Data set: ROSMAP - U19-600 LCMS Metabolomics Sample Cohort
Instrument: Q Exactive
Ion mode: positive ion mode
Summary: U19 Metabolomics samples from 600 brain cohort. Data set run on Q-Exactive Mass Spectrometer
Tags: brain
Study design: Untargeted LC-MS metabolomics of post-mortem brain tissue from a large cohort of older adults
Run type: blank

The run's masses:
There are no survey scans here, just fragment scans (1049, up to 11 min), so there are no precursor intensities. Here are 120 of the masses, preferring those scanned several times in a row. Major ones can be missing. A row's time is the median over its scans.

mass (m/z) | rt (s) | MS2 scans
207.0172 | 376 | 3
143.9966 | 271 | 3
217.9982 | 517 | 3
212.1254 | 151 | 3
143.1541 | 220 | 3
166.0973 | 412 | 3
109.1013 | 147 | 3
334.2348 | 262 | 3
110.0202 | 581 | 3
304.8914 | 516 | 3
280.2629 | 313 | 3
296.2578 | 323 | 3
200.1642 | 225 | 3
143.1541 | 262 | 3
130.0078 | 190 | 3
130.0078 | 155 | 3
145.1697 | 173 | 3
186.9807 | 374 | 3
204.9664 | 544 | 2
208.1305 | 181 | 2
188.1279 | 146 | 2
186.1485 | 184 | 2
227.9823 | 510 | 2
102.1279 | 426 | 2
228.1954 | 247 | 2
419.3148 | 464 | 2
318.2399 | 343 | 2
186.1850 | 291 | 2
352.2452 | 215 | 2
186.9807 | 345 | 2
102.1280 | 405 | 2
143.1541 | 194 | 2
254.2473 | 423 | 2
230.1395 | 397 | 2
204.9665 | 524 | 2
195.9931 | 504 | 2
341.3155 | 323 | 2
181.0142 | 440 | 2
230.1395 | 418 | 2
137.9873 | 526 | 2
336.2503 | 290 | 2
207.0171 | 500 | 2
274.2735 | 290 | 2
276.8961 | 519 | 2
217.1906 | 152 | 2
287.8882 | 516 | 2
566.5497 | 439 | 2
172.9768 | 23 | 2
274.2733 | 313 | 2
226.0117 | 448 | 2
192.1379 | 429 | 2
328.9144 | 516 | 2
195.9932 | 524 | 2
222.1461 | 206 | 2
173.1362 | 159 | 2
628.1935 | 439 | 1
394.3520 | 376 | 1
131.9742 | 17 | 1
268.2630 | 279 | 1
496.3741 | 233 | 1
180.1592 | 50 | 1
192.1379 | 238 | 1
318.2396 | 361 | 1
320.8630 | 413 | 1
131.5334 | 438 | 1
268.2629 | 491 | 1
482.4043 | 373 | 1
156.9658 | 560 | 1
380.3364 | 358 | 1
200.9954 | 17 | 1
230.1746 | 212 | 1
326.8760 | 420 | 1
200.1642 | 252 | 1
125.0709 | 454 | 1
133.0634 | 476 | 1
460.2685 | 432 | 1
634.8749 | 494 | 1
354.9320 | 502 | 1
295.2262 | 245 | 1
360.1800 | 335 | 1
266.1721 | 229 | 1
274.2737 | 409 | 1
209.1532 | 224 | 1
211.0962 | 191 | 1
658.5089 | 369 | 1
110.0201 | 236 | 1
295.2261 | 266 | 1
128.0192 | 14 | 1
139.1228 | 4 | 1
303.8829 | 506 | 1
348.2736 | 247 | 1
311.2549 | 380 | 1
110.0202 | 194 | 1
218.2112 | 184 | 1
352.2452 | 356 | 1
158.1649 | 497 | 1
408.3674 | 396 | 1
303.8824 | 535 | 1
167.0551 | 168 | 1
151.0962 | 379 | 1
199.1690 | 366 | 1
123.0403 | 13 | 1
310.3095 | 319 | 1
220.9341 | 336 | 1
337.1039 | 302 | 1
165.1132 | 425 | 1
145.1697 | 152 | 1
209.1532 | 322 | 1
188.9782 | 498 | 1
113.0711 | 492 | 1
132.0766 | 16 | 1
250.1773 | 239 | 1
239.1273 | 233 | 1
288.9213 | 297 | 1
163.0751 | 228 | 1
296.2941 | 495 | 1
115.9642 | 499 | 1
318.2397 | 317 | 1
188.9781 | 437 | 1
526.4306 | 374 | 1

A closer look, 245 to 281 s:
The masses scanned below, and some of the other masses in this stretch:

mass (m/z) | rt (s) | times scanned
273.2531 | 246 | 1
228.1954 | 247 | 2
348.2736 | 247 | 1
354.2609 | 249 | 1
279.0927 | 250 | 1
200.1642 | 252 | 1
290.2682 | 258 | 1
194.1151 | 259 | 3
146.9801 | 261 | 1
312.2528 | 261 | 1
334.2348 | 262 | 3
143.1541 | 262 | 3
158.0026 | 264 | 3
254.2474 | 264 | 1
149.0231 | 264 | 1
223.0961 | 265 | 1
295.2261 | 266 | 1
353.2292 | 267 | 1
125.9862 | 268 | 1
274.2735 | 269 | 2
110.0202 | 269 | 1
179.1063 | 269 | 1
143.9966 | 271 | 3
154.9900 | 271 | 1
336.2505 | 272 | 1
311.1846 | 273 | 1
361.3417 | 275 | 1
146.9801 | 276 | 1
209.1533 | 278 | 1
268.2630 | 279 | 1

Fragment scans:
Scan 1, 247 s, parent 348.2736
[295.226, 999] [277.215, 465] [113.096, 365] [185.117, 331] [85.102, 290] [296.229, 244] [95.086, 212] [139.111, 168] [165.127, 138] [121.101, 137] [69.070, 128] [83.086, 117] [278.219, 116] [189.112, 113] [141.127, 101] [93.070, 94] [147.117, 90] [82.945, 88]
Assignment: A weak lead: FA 18:1;O3, C18H34O5, [M+NH4]+.
Peaks:
69.070 = C5H9+
83.086 = C6H11+
85.102 = C6H13+
93.070 = C7H9+
95.086 = C7H11+
113.096 = C7H13O+
121.101 = C9H13+
139.111 = C9H15O+
141.127 = C9H17O+
147.117 = C11H15+
165.127 = C11H17O+
185.117 = C10H17O3+
189.112 = C9H17O4+ loss of C9H21NO
277.215 = C18H29O2+
295.226 = C18H31O3+ loss of 2 H2O + NH3

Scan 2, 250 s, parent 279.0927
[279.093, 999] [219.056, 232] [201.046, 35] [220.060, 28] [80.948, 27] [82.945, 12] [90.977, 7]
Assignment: Ion formula probably C18H16OP+.

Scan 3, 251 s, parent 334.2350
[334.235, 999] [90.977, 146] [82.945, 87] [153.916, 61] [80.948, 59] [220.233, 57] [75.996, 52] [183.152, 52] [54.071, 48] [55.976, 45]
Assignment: Ion formula probably C18H33NNaO3+. This scan alone may not settle the call.

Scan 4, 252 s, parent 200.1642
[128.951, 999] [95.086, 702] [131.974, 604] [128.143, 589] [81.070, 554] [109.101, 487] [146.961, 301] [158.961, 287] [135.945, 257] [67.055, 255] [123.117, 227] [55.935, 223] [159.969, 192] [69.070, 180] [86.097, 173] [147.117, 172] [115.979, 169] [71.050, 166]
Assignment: Composition C11H22NO2+; not identified further.
Peaks:
67.055 = C5H7+ loss of C6H15NO2
69.070 = C5H9+ loss of C6H13NO2
71.050 = C4H7O+ loss of C7H15NO
81.070 = C6H9+ loss of C5H13NO2
95.086 = C7H11+ loss of C4H11NO2
109.101 = C8H13+ loss of C3H9NO2
123.117 = C9H15+ loss of C2H7NO2
147.117 = C11H15+ loss of 2 H2O + NH3

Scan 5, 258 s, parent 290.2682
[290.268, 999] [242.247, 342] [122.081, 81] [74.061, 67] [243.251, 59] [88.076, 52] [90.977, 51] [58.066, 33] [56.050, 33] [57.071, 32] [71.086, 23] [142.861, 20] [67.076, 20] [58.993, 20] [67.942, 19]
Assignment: Ion C16H36NO3+, likely [M+H]+ of C16H35NO3; structure open. Likely class: Organonitrogen compounds.
Peaks:
56.050 = C3H6N+
57.071 = C4H9+
58.066 = C3H8N+
71.086 = C5H11+
74.061 = C3H8NO+
88.076 = C4H10NO+
122.081 = C4H12NO3+ loss of C12H24
242.247 = C15H32NO+ loss of CH4O2
290.268 = C16H36NO3+ precursor
Ranked candidates for C16H35NO3 [M+H]+:
49% N,N-bis(2-hydroxyethyl)dodecan-1-amine oxide, CCCCCCCCCCCC[N+]([O-])(CCO)CCO
51% other

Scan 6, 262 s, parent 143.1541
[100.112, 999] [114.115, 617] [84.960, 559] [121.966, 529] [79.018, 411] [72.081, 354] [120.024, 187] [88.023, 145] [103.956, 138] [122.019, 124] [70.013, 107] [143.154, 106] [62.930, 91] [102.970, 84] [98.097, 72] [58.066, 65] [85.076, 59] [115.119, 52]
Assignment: Ion C8H19N2+, likely [M+H]+ of C8H18N2; structure open. Some main peaks are unassigned, so the spectrum may be mixed.

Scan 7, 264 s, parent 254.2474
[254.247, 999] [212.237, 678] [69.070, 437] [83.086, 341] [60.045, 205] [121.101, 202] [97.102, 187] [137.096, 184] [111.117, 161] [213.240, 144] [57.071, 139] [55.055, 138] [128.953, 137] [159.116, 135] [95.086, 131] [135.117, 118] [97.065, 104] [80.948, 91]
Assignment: Ion C16H32NO+, likely [M+H]+ of C16H31NO; structure open.
Peaks:
55.055 = C4H7+ loss of C12H25NO
57.071 = C4H9+ loss of C12H23NO
60.045 = C2H6NO+ loss of C14H26
69.070 = C5H9+ loss of C11H23NO
83.086 = C6H11+ loss of C10H21NO
95.086 = C7H11+ loss of C9H21NO
97.065 = C6H9O+ loss of C10H23N
97.102 = C7H13+ loss of C9H19NO
111.117 = C8H15+ loss of C8H17NO
121.101 = C9H13+
135.117 = C10H15+
137.096 = C9H13O+
212.237 = C14H30N+ loss of C2H2O
254.247 = C16H32NO+ precursor
Ranked candidates for C16H31NO [M+H]+:
22% N-[(E)-tetradec-2-enyl]acetamide, CCCCCCCCCCCC=CCNC(C)=O
78% other

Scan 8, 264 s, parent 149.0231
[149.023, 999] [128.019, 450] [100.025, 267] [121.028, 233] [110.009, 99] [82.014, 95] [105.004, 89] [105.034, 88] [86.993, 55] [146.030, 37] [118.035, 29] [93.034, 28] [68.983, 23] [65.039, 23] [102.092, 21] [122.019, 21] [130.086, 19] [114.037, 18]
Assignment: Composition C8H5O3+; not identified further. Possibly formed in the source.

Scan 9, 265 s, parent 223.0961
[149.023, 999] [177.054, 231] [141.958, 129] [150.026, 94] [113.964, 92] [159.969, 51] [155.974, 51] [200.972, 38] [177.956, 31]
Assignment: Diethyl phthalate, CCOC(=O)c1ccccc1C(=O)OCC; C12H14O4, [M+H]+. No standard was run. Likely class: Benzene and substituted derivatives.
Peaks:
149.023 = C8H5O3+ loss of C4H10O
177.054 = C10H9O3+ loss of C2H6O
Ranked candidates for C12H14O4 [M+H]+:
93% Diethyl phthalate, CCOC(=O)c1ccccc1C(=O)OCC
7% other

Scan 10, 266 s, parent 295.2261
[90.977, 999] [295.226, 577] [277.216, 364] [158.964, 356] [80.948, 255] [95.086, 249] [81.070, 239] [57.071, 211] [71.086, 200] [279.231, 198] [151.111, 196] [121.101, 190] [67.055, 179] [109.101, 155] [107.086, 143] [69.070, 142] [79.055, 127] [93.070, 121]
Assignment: Ion C18H31O3+, likely [M+H]+ of C18H30O3; structure open.
Peaks:
57.071 = C4H9+
67.055 = C5H7+
69.070 = C5H9+
71.086 = C5H11+
79.055 = C6H7+
81.070 = C6H9+
93.070 = C7H9+
95.086 = C7H11+
107.086 = C8H11+ loss of C10H20O3
109.101 = C8H13+ loss of C10H18O3
121.101 = C9H13+ loss of C9H18O3
151.111 = C10H15O+ loss of C8H16O2
277.216 = C18H29O2+ loss of H2O
295.226 = C18H31O3+ precursor

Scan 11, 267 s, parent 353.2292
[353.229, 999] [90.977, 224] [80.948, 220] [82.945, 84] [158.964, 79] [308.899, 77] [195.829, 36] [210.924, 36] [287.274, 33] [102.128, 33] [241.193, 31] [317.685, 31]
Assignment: Ion formula probably C18H34NaO5+. Another ion of the same compound would help confirm this.

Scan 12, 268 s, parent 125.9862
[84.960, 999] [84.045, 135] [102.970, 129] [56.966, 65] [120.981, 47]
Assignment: Probably not a sample metabolite as such: calcium adduct ion, CaC3H4NO2+.

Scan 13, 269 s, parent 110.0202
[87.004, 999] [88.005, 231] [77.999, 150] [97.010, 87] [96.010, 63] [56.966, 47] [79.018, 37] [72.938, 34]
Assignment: Reads as inorganic or metal-containing ion.

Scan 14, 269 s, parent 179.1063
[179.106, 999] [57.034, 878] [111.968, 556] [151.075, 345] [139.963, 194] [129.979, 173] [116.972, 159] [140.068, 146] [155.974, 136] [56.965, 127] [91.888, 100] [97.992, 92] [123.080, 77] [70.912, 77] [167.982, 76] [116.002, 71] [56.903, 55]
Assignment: Composition C11H15O2+; not identified further. This scan alone may not settle the call.

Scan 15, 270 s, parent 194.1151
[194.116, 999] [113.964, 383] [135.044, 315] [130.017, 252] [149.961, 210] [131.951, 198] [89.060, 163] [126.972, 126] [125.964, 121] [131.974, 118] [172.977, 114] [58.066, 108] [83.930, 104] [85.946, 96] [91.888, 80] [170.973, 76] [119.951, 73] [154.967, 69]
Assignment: Reads as inorganic or metal-containing ion. This scan alone may not settle the call.

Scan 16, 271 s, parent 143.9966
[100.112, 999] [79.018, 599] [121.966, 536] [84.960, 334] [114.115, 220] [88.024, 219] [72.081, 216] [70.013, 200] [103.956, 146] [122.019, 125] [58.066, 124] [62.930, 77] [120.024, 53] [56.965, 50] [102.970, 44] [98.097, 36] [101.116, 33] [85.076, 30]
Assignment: No formula scored well. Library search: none.

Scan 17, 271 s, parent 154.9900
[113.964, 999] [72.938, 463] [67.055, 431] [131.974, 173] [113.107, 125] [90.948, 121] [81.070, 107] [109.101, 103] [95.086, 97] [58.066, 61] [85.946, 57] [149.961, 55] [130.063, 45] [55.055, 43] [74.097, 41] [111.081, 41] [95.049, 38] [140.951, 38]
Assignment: Probably not a sample metabolite as such: iron adduct ion, FeC4H7N2O+.

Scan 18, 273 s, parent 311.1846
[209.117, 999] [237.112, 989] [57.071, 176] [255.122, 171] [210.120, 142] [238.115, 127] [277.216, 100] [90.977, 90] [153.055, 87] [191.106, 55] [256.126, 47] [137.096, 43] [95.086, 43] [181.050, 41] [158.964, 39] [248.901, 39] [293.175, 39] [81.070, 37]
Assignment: Ion C17H27O5+, likely [M+H]+ of C17H26O5; structure open.
Peaks:
57.071 = C4H9+
95.086 = C7H11+
137.096 = C9H13O+ loss of C8H14O4
153.055 = C8H9O3+ loss of C9H18O2
181.050 = C9H9O4+ loss of C8H18O
191.106 = C12H15O2+ loss of C5H12O3
209.117 = C12H17O3+ loss of C5H10O2
237.112 = C13H17O4+ loss of C4H10O
255.122 = C13H19O5+ loss of C4H8

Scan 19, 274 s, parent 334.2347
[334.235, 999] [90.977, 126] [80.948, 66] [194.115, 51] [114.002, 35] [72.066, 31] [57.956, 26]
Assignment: Ion formula probably C18H33NNaO3+. This scan alone may not settle the call.

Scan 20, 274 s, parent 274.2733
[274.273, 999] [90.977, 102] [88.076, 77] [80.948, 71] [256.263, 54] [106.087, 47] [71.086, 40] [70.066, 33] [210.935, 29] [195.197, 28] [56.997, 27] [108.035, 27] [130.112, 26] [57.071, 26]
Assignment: Composition C16H36NO2+; not identified further.

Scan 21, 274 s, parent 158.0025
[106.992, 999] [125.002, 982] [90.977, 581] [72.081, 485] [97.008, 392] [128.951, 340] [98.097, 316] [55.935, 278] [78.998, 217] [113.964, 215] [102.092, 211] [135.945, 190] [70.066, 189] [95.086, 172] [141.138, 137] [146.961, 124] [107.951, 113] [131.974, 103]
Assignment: No formula scored well. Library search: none.

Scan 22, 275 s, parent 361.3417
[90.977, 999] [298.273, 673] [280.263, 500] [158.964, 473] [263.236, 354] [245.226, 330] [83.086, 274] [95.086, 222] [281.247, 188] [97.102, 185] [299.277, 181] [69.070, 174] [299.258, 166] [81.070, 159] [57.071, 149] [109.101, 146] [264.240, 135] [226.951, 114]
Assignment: No formula scored well. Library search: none.

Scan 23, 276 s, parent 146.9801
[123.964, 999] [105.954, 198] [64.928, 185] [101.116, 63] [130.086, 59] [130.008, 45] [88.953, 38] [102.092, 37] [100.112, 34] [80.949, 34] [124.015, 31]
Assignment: Reads as inorganic or metal-containing ion.

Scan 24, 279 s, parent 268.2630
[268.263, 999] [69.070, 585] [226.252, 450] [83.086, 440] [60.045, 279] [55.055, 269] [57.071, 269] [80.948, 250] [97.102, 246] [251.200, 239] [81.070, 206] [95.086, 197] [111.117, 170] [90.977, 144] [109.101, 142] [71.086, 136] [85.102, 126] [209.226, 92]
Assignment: Ion C17H34NO+, likely [M+H]+ of C17H33NO; structure open.
Peaks:
55.055 = C4H7+
57.071 = C4H9+
60.045 = C2H6NO+
69.070 = C5H9+ loss of C12H25NO
71.086 = C5H11+ loss of C12H23NO
81.070 = C6H9+ loss of C11H25NO
83.086 = C6H11+ loss of C11H23NO
85.102 = C6H13+ loss of C11H21NO
95.086 = C7H11+ loss of C10H23NO
97.102 = C7H13+ loss of C10H21NO
109.101 = C8H13+ loss of C9H21NO
111.117 = C8H15+ loss of C9H19NO
209.226 = C15H29+ loss of C2H5NO
268.263 = C17H34NO+ precursor

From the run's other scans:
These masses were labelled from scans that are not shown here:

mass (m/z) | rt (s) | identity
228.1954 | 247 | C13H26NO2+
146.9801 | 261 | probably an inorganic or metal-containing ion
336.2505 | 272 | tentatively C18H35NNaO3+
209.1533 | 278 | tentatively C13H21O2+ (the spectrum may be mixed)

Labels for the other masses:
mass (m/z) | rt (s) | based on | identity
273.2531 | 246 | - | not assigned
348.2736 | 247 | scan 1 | tentatively FA 18:1;O3, C18H34O5 [M+NH4]+
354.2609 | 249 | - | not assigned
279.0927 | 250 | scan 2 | tentatively C18H16OP+
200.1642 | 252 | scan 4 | C11H22NO2+
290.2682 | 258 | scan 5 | probably C16H35NO3 [M+H]+
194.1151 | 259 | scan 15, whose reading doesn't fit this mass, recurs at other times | not assigned (perhaps background, or a peak's tail)
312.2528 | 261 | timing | probably [M+NH4]+ of the molecule that gives 295.2261 (C18H30O3)
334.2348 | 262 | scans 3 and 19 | tentatively C18H33NNaO3+
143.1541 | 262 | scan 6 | probably C8H18N2 [M+H]+ (the spectrum may be mixed)
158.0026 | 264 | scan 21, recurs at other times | not assigned (perhaps background, or a peak's tail)
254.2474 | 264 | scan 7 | probably C16H31NO [M+H]+
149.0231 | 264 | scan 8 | probably C8H5O3+
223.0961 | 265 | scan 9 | Diethyl phthalate, C12H14O4 [M+H]+, usually a lab contaminant
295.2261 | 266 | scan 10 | probably C18H30O3 [M+H]+
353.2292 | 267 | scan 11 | tentatively C18H34NaO5+
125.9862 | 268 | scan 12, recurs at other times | probably a calcium adduct ion (perhaps background, or a peak's tail)
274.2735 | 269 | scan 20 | probably C16H36NO2+
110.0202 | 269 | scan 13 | probably an inorganic or metal-containing ion
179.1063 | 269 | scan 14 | probably C11H15O2+
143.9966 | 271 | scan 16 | not assigned
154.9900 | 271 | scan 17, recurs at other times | probably an iron adduct ion (perhaps background, or a peak's tail)
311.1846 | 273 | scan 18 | probably C17H26O5 [M+H]+
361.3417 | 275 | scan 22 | not assigned
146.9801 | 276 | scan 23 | probably an inorganic or metal-containing ion
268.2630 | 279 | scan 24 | probably C17H33NO [M+H]+

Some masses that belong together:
- At 266 s, 2 masses probably come from one molecule, C18H30O3: 295.2261 [M+H]+ and 312.2528 [M+NH4]+.